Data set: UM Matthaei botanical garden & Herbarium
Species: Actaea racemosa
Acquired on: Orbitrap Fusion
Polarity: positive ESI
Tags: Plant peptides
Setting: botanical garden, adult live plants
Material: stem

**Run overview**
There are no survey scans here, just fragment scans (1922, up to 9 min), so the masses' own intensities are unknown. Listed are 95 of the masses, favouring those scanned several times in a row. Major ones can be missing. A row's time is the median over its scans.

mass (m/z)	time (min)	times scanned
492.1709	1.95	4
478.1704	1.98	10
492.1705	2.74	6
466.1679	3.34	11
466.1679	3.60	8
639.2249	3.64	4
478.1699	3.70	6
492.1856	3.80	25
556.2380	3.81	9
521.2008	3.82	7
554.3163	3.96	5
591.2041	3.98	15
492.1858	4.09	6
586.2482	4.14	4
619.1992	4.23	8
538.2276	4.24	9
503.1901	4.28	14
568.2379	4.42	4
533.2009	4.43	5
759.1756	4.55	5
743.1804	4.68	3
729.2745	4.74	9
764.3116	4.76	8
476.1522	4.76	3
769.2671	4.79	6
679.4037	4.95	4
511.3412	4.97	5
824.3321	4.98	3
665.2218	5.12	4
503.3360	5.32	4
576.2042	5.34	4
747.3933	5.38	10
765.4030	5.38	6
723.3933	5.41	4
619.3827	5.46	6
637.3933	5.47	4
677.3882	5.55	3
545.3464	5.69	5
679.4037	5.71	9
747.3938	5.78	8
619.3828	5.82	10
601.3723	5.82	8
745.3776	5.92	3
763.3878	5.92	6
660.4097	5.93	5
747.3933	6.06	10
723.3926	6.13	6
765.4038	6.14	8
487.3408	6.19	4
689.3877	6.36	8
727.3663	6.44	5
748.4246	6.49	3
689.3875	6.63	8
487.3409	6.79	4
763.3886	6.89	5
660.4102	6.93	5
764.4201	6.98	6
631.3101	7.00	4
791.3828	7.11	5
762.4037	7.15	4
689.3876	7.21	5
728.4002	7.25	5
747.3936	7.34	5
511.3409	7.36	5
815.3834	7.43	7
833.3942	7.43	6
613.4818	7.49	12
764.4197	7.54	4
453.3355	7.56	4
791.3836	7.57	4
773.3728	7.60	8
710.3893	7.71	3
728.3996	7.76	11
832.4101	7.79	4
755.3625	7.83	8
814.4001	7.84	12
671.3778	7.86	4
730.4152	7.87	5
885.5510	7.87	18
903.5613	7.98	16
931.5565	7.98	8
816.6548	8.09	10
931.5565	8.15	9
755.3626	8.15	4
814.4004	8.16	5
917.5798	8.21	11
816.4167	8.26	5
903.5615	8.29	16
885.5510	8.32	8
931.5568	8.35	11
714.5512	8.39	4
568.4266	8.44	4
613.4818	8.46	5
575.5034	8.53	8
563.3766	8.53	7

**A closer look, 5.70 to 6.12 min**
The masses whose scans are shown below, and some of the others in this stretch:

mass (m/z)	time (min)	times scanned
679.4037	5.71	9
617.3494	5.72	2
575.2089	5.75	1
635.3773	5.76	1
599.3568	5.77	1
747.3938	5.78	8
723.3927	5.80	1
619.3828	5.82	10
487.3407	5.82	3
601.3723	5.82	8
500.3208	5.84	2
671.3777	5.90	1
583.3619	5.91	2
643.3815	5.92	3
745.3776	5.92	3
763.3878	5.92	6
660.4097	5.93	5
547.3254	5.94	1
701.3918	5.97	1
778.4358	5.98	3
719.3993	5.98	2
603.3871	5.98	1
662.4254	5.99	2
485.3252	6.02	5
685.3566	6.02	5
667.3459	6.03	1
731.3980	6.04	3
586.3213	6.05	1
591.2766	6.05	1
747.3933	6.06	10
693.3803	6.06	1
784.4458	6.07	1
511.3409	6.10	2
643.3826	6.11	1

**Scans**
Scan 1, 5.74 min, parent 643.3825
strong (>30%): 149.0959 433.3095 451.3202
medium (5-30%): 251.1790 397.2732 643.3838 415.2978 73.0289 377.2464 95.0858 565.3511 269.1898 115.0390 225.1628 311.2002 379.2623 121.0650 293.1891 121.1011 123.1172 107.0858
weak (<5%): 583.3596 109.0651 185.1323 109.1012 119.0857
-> Ion formula C37H55O9+; adduct and structure open. Estimated probability 0.96.
Assigned peaks:
643.3838 = C37H55O9+ precursor
565.3511 = C35H49O6+ (loss of C2H6O3)
451.3202 = C30H43O3+ (loss of C7H12O6)
433.3095 = C30H41O2+
415.2978 = C30H39O+
397.2732 = C26H37O3+
379.2623 = C26H35O2+
377.2464 = C26H33O2+
311.2002 = C21H27O2+
293.1891 = C21H25O+
269.1898 = C19H25O+
251.1790 = C19H23+
185.1323 = C14H17+
149.0959 = C10H13O+
123.1172 = C9H15+
121.0650 = C8H9O+
119.0857 = C9H11+
115.0390 = C5H7O3+
109.1012 = C8H13+
109.0651 = C7H9O+
107.0858 = C8H11+
95.0858 = C7H11+
73.0289 = C3H5O2+

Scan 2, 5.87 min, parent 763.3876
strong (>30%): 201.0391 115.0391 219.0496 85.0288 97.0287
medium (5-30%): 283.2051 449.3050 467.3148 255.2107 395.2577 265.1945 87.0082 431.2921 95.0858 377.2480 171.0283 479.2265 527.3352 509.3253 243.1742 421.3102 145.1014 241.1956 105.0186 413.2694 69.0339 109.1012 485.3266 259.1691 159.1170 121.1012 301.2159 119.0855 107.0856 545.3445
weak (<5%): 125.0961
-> C40H59O14+; most likely C40H58O14 as [M+H]+. No structure assigned. Estimated probability 0.87.
Assigned peaks:
527.3352 = C32H47O6+
509.3253 = C32H45O5+
485.3266 = C30H45O5+
479.2265 = C25H35O9+
467.3148 = C30H43O4+
449.3050 = C30H41O3+
421.3102 = C29H41O2+
413.2694 = C26H37O4+
395.2577 = C26H35O3+
377.2480 = C26H33O2+
301.2159 = C20H29O2+
283.2051 = C20H27O+
265.1945 = C20H25+
259.1691 = C17H23O2+
255.2107 = C19H27+
243.1742 = C17H23O+
241.1956 = C18H25+
219.0496 = C8H11O7+
201.0391 = C8H9O6+
171.0283 = C7H7O5+
159.1170 = C12H15+
145.1014 = C11H13+
119.0855 = C9H11+
115.0391 = C5H7O3+
109.1012 = C8H13+
107.0856 = C8H11+
105.0186 = C3H5O4+
97.0287 = C5H5O2+
95.0858 = C7H11+
87.0082 = C3H3O3+
85.0288 = C4H5O2+
69.0339 = C4H5O+

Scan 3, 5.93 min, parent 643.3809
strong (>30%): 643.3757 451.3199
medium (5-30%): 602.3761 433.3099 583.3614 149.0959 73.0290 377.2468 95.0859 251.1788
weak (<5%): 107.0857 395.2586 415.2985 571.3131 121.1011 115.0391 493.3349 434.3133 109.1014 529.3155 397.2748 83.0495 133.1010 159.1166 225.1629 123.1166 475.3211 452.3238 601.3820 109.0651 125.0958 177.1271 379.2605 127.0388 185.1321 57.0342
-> Mass differences fit C2H4O2 to 583.3614. By mass alone: 159.1166 C12H15+, 133.1010 C10H13+, 123.1166 C9H15+, 115.0391 C5H7O3+, 109.1014 C8H13+, 109.0651 C7H9O+, 107.0857 C8H11+, 95.0859 C7H11+, 83.0495 C5H7O+, 73.0290 C3H5O2+, 57.0342 C3H5O+. Formula: undetermined. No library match.

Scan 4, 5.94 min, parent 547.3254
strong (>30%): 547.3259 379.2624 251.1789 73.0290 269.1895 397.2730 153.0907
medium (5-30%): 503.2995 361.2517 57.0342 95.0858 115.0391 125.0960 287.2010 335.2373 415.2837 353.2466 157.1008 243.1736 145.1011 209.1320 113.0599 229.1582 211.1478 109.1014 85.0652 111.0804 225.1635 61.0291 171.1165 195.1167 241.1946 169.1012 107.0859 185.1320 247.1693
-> Tentative composition C31H47O8+. Estimated probability 0.57.
Assigned peaks:
547.3259 = C31H47O8+ precursor
503.2995 = C29H43O7+ (loss of C2H4O)
415.2837 = C26H39O4+ (loss of C5H8O4)
397.2730 = C26H37O3+ (loss of C5H10O5)
379.2624 = C26H35O2+ (loss of C5H12O6)
353.2466 = C24H33O2+ (loss of C7H14O6)
335.2373 = C24H31O+
287.2010 = C19H27O2+
269.1895 = C19H25O+
251.1789 = C19H23+
247.1693 = C16H23O2+
243.1736 = C17H23O+
241.1946 = C18H25+
229.1582 = C16H21O+
225.1635 = C17H21+
211.1478 = C16H19+
209.1320 = C16H17+
195.1167 = C15H15+
185.1320 = C14H17+
171.1165 = C13H15+
169.1012 = C13H13+
157.1008 = C12H13+
153.0907 = C9H13O2+
145.1011 = C11H13+
115.0391 = C5H7O3+
113.0599 = C6H9O2+
111.0804 = C7H11O+
109.1014 = C8H13+
107.0859 = C8H11+
95.0858 = C7H11+
85.0652 = C5H9O+
73.0290 = C3H5O2+
61.0291 = C2H5O2+
57.0342 = C3H5O+

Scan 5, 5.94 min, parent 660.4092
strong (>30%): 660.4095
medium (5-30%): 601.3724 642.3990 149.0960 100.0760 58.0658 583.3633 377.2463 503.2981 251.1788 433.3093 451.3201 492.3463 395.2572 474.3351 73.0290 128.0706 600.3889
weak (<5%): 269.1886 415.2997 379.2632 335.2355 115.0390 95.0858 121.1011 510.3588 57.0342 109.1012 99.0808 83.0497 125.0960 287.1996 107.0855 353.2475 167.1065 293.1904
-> Tentative composition C37H58NO9+. Estimated probability 0.75.
Assigned peaks:
660.4095 = C37H58NO9+ precursor
642.3990 = C37H56NO8+ (loss of H2O)
601.3724 = C35H53O8+ (loss of C2H5NO)
600.3889 = C35H54NO7+ (loss of C2H4O2)
583.3633 = C35H51O7+ (loss of C2H7NO2)
510.3588 = C32H48NO4+ (loss of C5H10O5)
492.3463 = C32H46NO3+ (loss of C5H12O6)
474.3351 = C29H46O5+•
451.3201 = C30H43O3+
433.3093 = C30H41O2+
395.2572 = C26H35O3+
379.2632 = C26H35O2+
377.2463 = C26H33O2+
353.2475 = C24H33O2+
293.1904 = C21H25O+
287.1996 = C19H27O2+
251.1788 = C19H23+
167.1065 = C10H15O2+
149.0960 = C10H13O+
128.0706 = C6H10NO2+
115.0390 = C5H7O3+
109.1012 = C8H13+
107.0855 = C8H11+
100.0760 = C5H10NO+
99.0808 = C6H11O+
95.0858 = C7H11+
83.0497 = C5H7O+
73.0290 = C3H5O2+
58.0658 = C3H8N+
57.0342 = C3H5O+

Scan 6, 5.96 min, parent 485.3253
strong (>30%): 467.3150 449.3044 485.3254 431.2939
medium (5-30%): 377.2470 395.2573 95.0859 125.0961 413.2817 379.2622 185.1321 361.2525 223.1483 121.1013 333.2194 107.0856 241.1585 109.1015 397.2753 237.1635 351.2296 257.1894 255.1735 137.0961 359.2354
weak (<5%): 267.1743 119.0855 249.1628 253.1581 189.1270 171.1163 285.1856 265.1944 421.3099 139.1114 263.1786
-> Ion formula C30H45O5+; adduct and structure open. Estimated probability 1.00.
Assigned peaks:
485.3254 = C30H45O5+ precursor
467.3150 = C30H43O4+ (loss of H2O)
449.3044 = C30H41O3+ (loss of 2 H2O)
431.2939 = C30H39O2+ (loss of 3 H2O)
421.3099 = C29H41O2+ (loss of CH2O2 + H2O)
397.2753 = C26H37O3+ (loss of C4H8O2)
395.2573 = C26H35O3+ (loss of C4H10O2)
379.2622 = C26H35O2+ (loss of C4H10O3)
285.1856 = C19H25O2+
267.1743 = C19H23O+
265.1944 = C20H25+
263.1786 = C20H23+
257.1894 = C18H25O+
255.1735 = C18H23O+
253.1581 = C18H21O+
249.1628 = C19H21+
241.1585 = C17H21O+
237.1635 = C18H21+
223.1483 = C17H19+
189.1270 = C13H17O+
185.1321 = C14H17+
171.1163 = C13H15+
139.1114 = C9H15O+
137.0961 = C9H13O+
119.0855 = C9H11+
109.1015 = C8H13+
107.0856 = C8H11+
95.0859 = C7H11+

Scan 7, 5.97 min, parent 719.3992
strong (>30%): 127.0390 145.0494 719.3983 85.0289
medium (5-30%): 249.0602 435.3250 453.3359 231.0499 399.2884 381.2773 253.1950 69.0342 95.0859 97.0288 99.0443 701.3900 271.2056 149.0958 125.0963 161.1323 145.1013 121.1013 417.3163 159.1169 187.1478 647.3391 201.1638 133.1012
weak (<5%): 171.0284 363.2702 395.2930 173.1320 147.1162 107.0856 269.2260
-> Ion formula C39H59O12+; adduct and structure open. Estimated probability 0.91.
Assigned peaks:
719.3983 = C39H59O12+ precursor
701.3900 = C39H57O11+ (loss of H2O)
453.3359 = C30H45O3+
435.3250 = C30H43O2+
417.3163 = C30H41O+
399.2884 = C26H39O3+
395.2930 = C27H39O2+
381.2773 = C26H37O2+
363.2702 = C26H35O+
271.2056 = C19H27O+
269.2260 = C20H29+
253.1950 = C19H25+
249.0602 = C9H13O8+
231.0499 = C9H11O7+
201.1638 = C15H21+
187.1478 = C14H19+
173.1320 = C13H17+
171.0284 = C7H7O5+
161.1323 = C12H17+
159.1169 = C12H15+
149.0958 = C10H13O+
147.1162 = C11H15+
145.1013 = C11H13+
145.0494 = C6H9O4+
133.1012 = C10H13+
127.0390 = C6H7O3+
107.0856 = C8H11+
99.0443 = C5H7O2+
97.0288 = C5H5O2+
95.0859 = C7H11+
85.0289 = C4H5O2+
69.0342 = C4H5O+

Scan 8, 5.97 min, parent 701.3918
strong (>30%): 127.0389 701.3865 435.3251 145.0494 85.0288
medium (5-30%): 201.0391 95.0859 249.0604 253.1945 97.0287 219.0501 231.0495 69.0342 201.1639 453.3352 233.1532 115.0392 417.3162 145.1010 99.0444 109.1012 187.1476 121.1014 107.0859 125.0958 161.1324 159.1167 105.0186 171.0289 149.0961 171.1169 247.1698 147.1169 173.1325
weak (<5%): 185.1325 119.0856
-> Tentative composition C39H57O11+. This scan alone may not settle the call. Estimated probability 0.82.
Assigned peaks:
701.3865 = C39H57O11+ precursor
453.3352 = C30H45O3+
435.3251 = C30H43O2+
417.3162 = C30H41O+
253.1945 = C19H25+
249.0604 = C9H13O8+
247.1698 = C16H23O2+
233.1532 = C15H21O2+
231.0495 = C9H11O7+
219.0501 = C8H11O7+
201.1639 = C15H21+
201.0391 = C8H9O6+
187.1476 = C14H19+
185.1325 = C14H17+
173.1325 = C13H17+
171.1169 = C13H15+
171.0289 = C7H7O5+
161.1324 = C12H17+
159.1167 = C12H15+
149.0961 = C10H13O+
147.1169 = C11H15+
145.1010 = C11H13+
145.0494 = C6H9O4+
127.0389 = C6H7O3+
119.0856 = C9H11+
115.0392 = C5H7O3+
109.1012 = C8H13+
107.0859 = C8H11+
105.0186 = C3H5O4+
99.0444 = C5H7O2+
97.0287 = C5H5O2+
95.0859 = C7H11+
85.0288 = C4H5O2+
69.0342 = C4H5O+

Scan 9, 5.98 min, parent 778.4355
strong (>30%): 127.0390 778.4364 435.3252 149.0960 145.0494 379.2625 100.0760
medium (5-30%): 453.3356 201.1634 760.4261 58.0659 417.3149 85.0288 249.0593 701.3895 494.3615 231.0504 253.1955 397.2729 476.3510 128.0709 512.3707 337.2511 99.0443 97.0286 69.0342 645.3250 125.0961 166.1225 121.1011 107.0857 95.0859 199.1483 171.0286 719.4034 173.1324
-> Mass differences fit H2O to 760.4261. By mass alone: 173.1324 C13H17+, 128.0709 C6H10NO2+, 107.0857 C8H11+, 100.0760 C5H10NO+, 99.0443 C5H7O2+, 97.0286 C5H5O2+, 95.0859 C7H11+, 85.0288 C4H5O2+, 69.0342 C4H5O+, 58.0659 C3H8N+. Formula: undetermined. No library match.

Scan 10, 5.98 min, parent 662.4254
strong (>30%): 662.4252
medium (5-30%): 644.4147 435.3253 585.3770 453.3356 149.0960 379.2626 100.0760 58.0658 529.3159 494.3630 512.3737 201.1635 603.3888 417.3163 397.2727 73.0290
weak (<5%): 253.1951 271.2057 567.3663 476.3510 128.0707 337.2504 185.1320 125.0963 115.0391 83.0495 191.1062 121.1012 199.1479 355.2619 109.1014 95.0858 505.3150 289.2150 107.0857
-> Ion formula C37H60NO9+; adduct and structure open. Estimated probability 0.99.
Assigned peaks:
662.4252 = C37H60NO9+ precursor
644.4147 = C37H58NO8+ (loss of H2O)
603.3888 = C35H55O8+ (loss of C2H5NO)
585.3770 = C35H53O7+ (loss of C2H7NO2)
567.3663 = C35H51O6+
529.3159 = C31H45O7+ (loss of C6H15NO2)
512.3737 = C32H50NO4+ (loss of C5H10O5)
505.3150 = C29H45O7+ (loss of C8H15NO2)
494.3630 = C32H48NO3+ (loss of C5H12O6)
476.3510 = C29H48O5+•
453.3356 = C30H45O3+
435.3253 = C30H43O2+
397.2727 = C26H37O3+
379.2626 = C26H35O2+
355.2619 = C24H35O2+
289.2150 = C19H29O2+
271.2057 = C19H27O+
253.1951 = C19H25+
201.1635 = C15H21+
199.1479 = C15H19+
191.1062 = C12H15O2+
185.1320 = C14H17+
149.0960 = C10H13O+
128.0707 = C6H10NO2+
115.0391 = C5H7O3+
109.1014 = C8H13+
107.0857 = C8H11+
100.0760 = C5H10NO+
95.0858 = C7H11+
83.0495 = C5H7O+
73.0290 = C3H5O2+
58.0658 = C3H8N+

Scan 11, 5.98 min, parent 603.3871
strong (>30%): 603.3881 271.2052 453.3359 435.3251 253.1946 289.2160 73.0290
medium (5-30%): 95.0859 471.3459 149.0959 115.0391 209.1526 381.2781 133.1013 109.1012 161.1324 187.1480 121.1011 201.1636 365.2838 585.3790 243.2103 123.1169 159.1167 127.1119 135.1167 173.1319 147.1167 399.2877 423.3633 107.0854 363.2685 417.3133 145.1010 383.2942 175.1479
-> C35H55O8+; most likely C35H54O8 as [M+H]+. No structure assigned. Estimated probability 0.79.
Assigned peaks:
603.3881 = C35H55O8+ precursor
585.3790 = C35H53O7+ (loss of H2O)
471.3459 = C30H47O4+ (loss of C5H8O4)
453.3359 = C30H45O3+ (loss of C5H10O5)
435.3251 = C30H43O2+ (loss of C5H12O6)
423.3633 = C30H47O+ (loss of C5H8O7)
399.2877 = C26H39O3+
383.2942 = C26H39O2+
381.2781 = C26H37O2+
365.2838 = C26H37O+
363.2685 = C26H35O+
289.2160 = C19H29O2+
271.2052 = C19H27O+
253.1946 = C19H25+
243.2103 = C18H27+
201.1636 = C15H21+
187.1480 = C14H19+
175.1479 = C13H19+
173.1319 = C13H17+
161.1324 = C12H17+
159.1167 = C12H15+
149.0959 = C10H13O+
147.1167 = C11H15+
145.1010 = C11H13+
135.1167 = C10H15+
133.1013 = C10H13+
127.1119 = C8H15O+
123.1169 = C9H15+
115.0391 = C5H7O3+
109.1012 = C8H13+
107.0854 = C8H11+
95.0859 = C7H11+
73.0290 = C3H5O2+

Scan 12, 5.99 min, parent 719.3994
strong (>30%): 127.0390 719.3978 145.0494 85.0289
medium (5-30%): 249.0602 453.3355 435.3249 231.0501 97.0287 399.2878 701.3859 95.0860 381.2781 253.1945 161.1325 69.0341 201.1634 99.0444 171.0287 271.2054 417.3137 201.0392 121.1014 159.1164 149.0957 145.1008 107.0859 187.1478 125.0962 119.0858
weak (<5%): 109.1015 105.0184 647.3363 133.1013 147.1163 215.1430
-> Ion formula C39H59O12+; adduct and structure open. Estimated probability 0.91.
Assigned peaks:
719.3978 = C39H59O12+ precursor
453.3355 = C30H45O3+
435.3249 = C30H43O2+
417.3137 = C30H41O+
399.2878 = C26H39O3+
381.2781 = C26H37O2+
271.2054 = C19H27O+
253.1945 = C19H25+
249.0602 = C9H13O8+
231.0501 = C9H11O7+
215.1430 = C15H19O+
201.1634 = C15H21+
201.0392 = C8H9O6+
187.1478 = C14H19+
171.0287 = C7H7O5+
161.1325 = C12H17+
159.1164 = C12H15+
149.0957 = C10H13O+
147.1163 = C11H15+
145.1008 = C11H13+
145.0494 = C6H9O4+
133.1013 = C10H13+
127.0390 = C6H7O3+
119.0858 = C9H11+
109.1015 = C8H13+
107.0859 = C8H11+
105.0184 = C3H5O4+
99.0444 = C5H7O2+
97.0287 = C5H5O2+
95.0860 = C7H11+
85.0289 = C4H5O2+
69.0341 = C4H5O+

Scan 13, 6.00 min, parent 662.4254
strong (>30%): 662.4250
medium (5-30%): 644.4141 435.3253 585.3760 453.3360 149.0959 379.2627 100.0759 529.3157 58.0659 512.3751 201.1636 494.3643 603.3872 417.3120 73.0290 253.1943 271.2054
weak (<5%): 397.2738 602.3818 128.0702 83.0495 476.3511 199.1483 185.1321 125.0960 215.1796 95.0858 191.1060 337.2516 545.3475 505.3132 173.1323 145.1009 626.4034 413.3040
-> Ion formula C37H60NO9+; adduct and structure open. Estimated probability 0.99.
Assigned peaks:
662.4250 = C37H60NO9+ precursor
644.4141 = C37H58NO8+ (loss of H2O)
626.4034 = C37H56NO7+ (loss of 2 H2O)
603.3872 = C35H55O8+ (loss of C2H5NO)
602.3818 = C35H54O8+•
545.3475 = C32H49O7+ (loss of C5H11NO2)
529.3157 = C31H45O7+ (loss of C6H15NO2)
512.3751 = C32H50NO4+ (loss of C5H10O5)
494.3643 = C32H48NO3+ (loss of C5H12O6)
476.3511 = C29H48O5+•
453.3360 = C30H45O3+
435.3253 = C30H43O2+
413.3040 = C27H41O3+
397.2738 = C26H37O3+
379.2627 = C26H35O2+
337.2516 = C24H33O+
271.2054 = C19H27O+
253.1943 = C19H25+
215.1796 = C16H23+
201.1636 = C15H21+
199.1483 = C15H19+
191.1060 = C12H15O2+
185.1321 = C14H17+
173.1323 = C13H17+
149.0959 = C10H13O+
145.1009 = C11H13+
128.0702 = C6H10NO2+
100.0759 = C5H10NO+
95.0858 = C7H11+
83.0495 = C5H7O+
73.0290 = C3H5O2+
58.0659 = C3H8N+

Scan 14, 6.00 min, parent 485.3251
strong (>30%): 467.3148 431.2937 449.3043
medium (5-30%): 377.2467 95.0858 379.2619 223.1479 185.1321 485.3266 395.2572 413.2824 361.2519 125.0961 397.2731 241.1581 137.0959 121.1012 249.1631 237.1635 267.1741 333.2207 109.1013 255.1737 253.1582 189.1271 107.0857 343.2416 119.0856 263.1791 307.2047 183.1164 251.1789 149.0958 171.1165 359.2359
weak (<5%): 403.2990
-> Ion formula C30H45O5+; adduct and structure open. Estimated probability 1.00.
Assigned peaks:
485.3266 = C30H45O5+ precursor
467.3148 = C30H43O4+ (loss of H2O)
449.3043 = C30H41O3+ (loss of 2 H2O)
431.2937 = C30H39O2+ (loss of 3 H2O)
413.2824 = C30H37O+
403.2990 = C29H39O+
397.2731 = C26H37O3+ (loss of C4H8O2)
395.2572 = C26H35O3+ (loss of C4H10O2)
379.2619 = C26H35O2+ (loss of C4H10O3)
307.2047 = C22H27O+ (loss of C8H18O4)
267.1741 = C19H23O+
263.1791 = C20H23+
255.1737 = C18H23O+
253.1582 = C18H21O+
251.1789 = C19H23+
249.1631 = C19H21+
241.1581 = C17H21O+
237.1635 = C18H21+
223.1479 = C17H19+
189.1271 = C13H17O+
185.1321 = C14H17+
183.1164 = C14H15+
171.1165 = C13H15+
149.0958 = C10H13O+
137.0959 = C9H13O+
119.0856 = C9H11+
109.1013 = C8H13+
107.0857 = C8H11+
95.0858 = C7H11+

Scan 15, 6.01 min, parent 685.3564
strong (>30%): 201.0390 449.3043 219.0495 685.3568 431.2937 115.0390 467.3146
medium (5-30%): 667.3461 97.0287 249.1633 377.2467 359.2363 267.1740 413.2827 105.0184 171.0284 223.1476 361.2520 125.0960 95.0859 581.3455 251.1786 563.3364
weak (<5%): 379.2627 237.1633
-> Tentative composition C36H54NaO11+. Another ion of the same compound would help confirm this. Estimated probability 0.73.
Assigned peaks:
685.3568 = C36H54NaO11+ precursor
667.3461 = C36H52NaO10+ (loss of H2O)
413.2827 = C28H38NaO+
267.1740 = C19H23O+
249.1633 = C19H21+
237.1633 = C18H21+
223.1476 = C17H19+
219.0495 = C8H11O7+
201.0390 = C8H9O6+
171.0284 = C7H7O5+
115.0390 = C5H7O3+
105.0184 = C3H5O4+
97.0287 = C5H5O2+
95.0859 = C7H11+

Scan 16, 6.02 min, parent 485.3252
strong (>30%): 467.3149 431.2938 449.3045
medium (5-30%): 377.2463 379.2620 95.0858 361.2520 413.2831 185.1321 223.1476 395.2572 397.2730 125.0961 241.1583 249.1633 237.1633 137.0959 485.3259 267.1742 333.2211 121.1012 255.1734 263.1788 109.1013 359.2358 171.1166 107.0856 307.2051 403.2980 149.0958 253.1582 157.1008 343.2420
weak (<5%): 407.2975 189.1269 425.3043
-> Ion formula C30H45O5+; adduct and structure open. Estimated probability 1.00.
Assigned peaks:
485.3259 = C30H45O5+ precursor
467.3149 = C30H43O4+ (loss of H2O)
449.3045 = C30H41O3+ (loss of 2 H2O)
431.2938 = C30H39O2+ (loss of 3 H2O)
425.3043 = C28H41O3+ (loss of C2H4O2)
413.2831 = C30H37O+
403.2980 = C29H39O+
397.2730 = C26H37O3+ (loss of C4H8O2)
395.2572 = C26H35O3+ (loss of C4H10O2)
379.2620 = C26H35O2+ (loss of C4H10O3)
307.2051 = C22H27O+ (loss of C8H18O4)
267.1742 = C19H23O+
263.1788 = C20H23+
255.1734 = C18H23O+
253.1582 = C18H21O+
249.1633 = C19H21+
241.1583 = C17H21O+
237.1633 = C18H21+
223.1476 = C17H19+
189.1269 = C13H17O+
185.1321 = C14H17+
171.1166 = C13H15+
157.1008 = C12H13+
149.0958 = C10H13O+
137.0959 = C9H13O+
109.1013 = C8H13+
107.0856 = C8H11+
95.0858 = C7H11+

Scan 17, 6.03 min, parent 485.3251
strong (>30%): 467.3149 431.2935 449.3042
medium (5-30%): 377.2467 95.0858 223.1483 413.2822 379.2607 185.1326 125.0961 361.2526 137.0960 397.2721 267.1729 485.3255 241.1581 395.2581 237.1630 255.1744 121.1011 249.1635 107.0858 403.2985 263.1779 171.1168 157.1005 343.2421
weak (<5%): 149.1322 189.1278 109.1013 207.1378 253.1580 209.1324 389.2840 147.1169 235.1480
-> Ion formula C30H45O5+; adduct and structure open. Estimated probability 1.00.
Assigned peaks:
485.3255 = C30H45O5+ precursor
467.3149 = C30H43O4+ (loss of H2O)
449.3042 = C30H41O3+ (loss of 2 H2O)
431.2935 = C30H39O2+ (loss of 3 H2O)
413.2822 = C30H37O+
403.2985 = C29H39O+
397.2721 = C26H37O3+ (loss of C4H8O2)
395.2581 = C26H35O3+ (loss of C4H10O2)
389.2840 = C28H37O+
255.1744 = C18H23O+
253.1580 = C18H21O+
249.1635 = C19H21+
241.1581 = C17H21O+
237.1630 = C18H21+
235.1480 = C18H19+
223.1483 = C17H19+
209.1324 = C16H17+
207.1378 = C13H19O2+
189.1278 = C13H17O+
185.1326 = C14H17+
171.1168 = C13H15+
157.1005 = C12H13+
149.1322 = C11H17+
147.1169 = C11H15+
137.0960 = C9H13O+
109.1013 = C8H13+
107.0858 = C8H11+
95.0858 = C7H11+

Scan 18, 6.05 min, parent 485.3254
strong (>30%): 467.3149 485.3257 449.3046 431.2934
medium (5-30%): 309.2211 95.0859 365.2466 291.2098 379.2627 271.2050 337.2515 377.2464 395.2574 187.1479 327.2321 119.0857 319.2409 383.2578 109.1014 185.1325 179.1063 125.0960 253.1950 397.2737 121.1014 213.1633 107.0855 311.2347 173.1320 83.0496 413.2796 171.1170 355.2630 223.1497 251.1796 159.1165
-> Ion formula C30H45O5+; adduct and structure open. Estimated probability 0.99.
Assigned peaks:
485.3257 = C30H45O5+ precursor
467.3149 = C30H43O4+ (loss of H2O)
449.3046 = C30H41O3+ (loss of 2 H2O)
431.2934 = C30H39O2+ (loss of 3 H2O)
397.2737 = C26H37O3+ (loss of C4H8O2)
395.2574 = C26H35O3+ (loss of C4H10O2)
383.2578 = C25H35O3+ (loss of C5H10O2)
379.2627 = C26H35O2+ (loss of C4H10O3)
365.2466 = C25H33O2+ (loss of C5H12O3)
355.2630 = C24H35O2+ (loss of C6H10O3)
337.2515 = C24H33O+ (loss of C6H12O4)
327.2321 = C22H31O2+ (loss of C8H14O3)
319.2409 = C24H31+ (loss of C6H14O5)
309.2211 = C22H29O+ (loss of C8H16O4)
291.2098 = C22H27+ (loss of C8H18O5)
271.2050 = C19H27O+
253.1950 = C19H25+
251.1796 = C19H23+
213.1633 = C16H21+
187.1479 = C14H19+
185.1325 = C14H17+
179.1063 = C11H15O2+
173.1320 = C13H17+
171.1170 = C13H15+
159.1165 = C12H15+
119.0857 = C9H11+
109.1014 = C8H13+
107.0855 = C8H11+
95.0859 = C7H11+
83.0496 = C5H7O+

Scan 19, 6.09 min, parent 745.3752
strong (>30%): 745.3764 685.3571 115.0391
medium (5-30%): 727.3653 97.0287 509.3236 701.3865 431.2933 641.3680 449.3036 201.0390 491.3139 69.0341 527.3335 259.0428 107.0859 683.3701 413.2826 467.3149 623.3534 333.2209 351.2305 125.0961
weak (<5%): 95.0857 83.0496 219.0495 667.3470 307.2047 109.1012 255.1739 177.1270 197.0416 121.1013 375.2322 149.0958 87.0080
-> This mass peaks at the same time as that of scan 2, and together they fit one molecule, C40H58O14, as [M+H]+ there and [M+H-H2O]+ here. Going by this scan only: Tentative composition C38H58NaO13+. This scan alone may not settle the call. Estimated probability 0.72.
Structure candidates for C38H58O13 [M+Na]+, most likely first:
Arvenin II, CC(=O)OC(C)(C)CCC(=O)C(C)(O)C1C(O)CC2(C)C3CC=C4C(CC(OC5OC(CO)C(O)C(O)C5O)C(=O)C4(C)C)C3(C)C(=O)CC12C (0.11)
other (0.89)
Assigned peaks:
745.3764 = C38H58NaO13+ precursor
727.3653 = C38H56NaO12+ (loss of H2O)
701.3865 = C37H58NaO11+ (loss of CO2)
685.3571 = C36H54NaO11+ (loss of C2H4O2)
623.3534 = C35H52NaO8+ (loss of C3H6O5)
527.3335 = C30H48NaO6+
509.3236 = C30H46NaO5+
413.2826 = C28H38NaO+
375.2322 = C26H31O2+
259.0428 = C8H12NaO8+
255.1739 = C18H23O+
219.0495 = C8H11O7+
201.0390 = C8H9O6+
197.0416 = C7H10NaO5+
177.1270 = C12H17O+
149.0958 = C10H13O+
115.0391 = C5H7O3+
109.1012 = C8H13+
107.0859 = C8H11+
97.0287 = C5H5O2+
95.0857 = C7H11+
87.0080 = C3H3O3+
83.0496 = C5H7O+
69.0341 = C4H5O+

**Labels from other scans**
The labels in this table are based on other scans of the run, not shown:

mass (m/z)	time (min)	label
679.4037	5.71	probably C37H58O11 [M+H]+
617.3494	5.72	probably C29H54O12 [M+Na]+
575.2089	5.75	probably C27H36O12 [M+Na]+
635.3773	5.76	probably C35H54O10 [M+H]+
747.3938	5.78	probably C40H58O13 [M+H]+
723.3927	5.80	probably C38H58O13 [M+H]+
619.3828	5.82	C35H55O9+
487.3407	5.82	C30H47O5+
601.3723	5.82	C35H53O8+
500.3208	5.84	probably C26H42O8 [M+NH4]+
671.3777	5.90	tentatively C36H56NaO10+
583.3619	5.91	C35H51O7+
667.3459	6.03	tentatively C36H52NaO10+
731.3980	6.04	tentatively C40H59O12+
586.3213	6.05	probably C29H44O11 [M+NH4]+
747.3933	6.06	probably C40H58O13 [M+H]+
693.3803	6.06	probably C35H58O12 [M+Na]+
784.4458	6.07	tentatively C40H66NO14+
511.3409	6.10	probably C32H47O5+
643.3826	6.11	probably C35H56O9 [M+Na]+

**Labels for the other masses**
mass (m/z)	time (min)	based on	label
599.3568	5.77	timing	probably [M+H-2H2O]+ of the molecule that gives 635.3773 (C35H54O10)
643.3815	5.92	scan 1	C37H55O9+
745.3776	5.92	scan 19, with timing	tentatively C38H58NaO13+, though it may just be [M+H-H2O]+ of the molecule that gives 763.3878 (C40H58O14)
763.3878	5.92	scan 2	probably C40H58O14 [M+H]+
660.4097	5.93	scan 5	tentatively C37H58NO9+
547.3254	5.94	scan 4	tentatively C31H47O8+
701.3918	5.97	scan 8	tentatively C39H57O11+
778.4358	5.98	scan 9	unlabelled
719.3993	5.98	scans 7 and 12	C39H59O12+
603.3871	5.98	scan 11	probably C35H54O8 [M+H]+
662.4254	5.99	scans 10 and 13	C37H60NO9+
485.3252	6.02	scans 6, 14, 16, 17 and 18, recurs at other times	C30H45O5+ (perhaps background, or a peak's tail)
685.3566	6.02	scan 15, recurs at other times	tentatively C36H54NaO11+ (perhaps background, or a peak's tail)
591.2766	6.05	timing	probably [M+Na]+ of the molecule that gives 586.3213 (C29H44O11)

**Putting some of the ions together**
- At 5.76 min, 2 masses probably come from one molecule, C35H54O10: 635.3773 [M+H]+ and 599.3568 [M+H-2H2O]+.
- At 6.05 min, 2 masses probably come from one molecule, C29H44O11: 586.3213 [M+NH4]+ and 591.2766 [M+Na]+.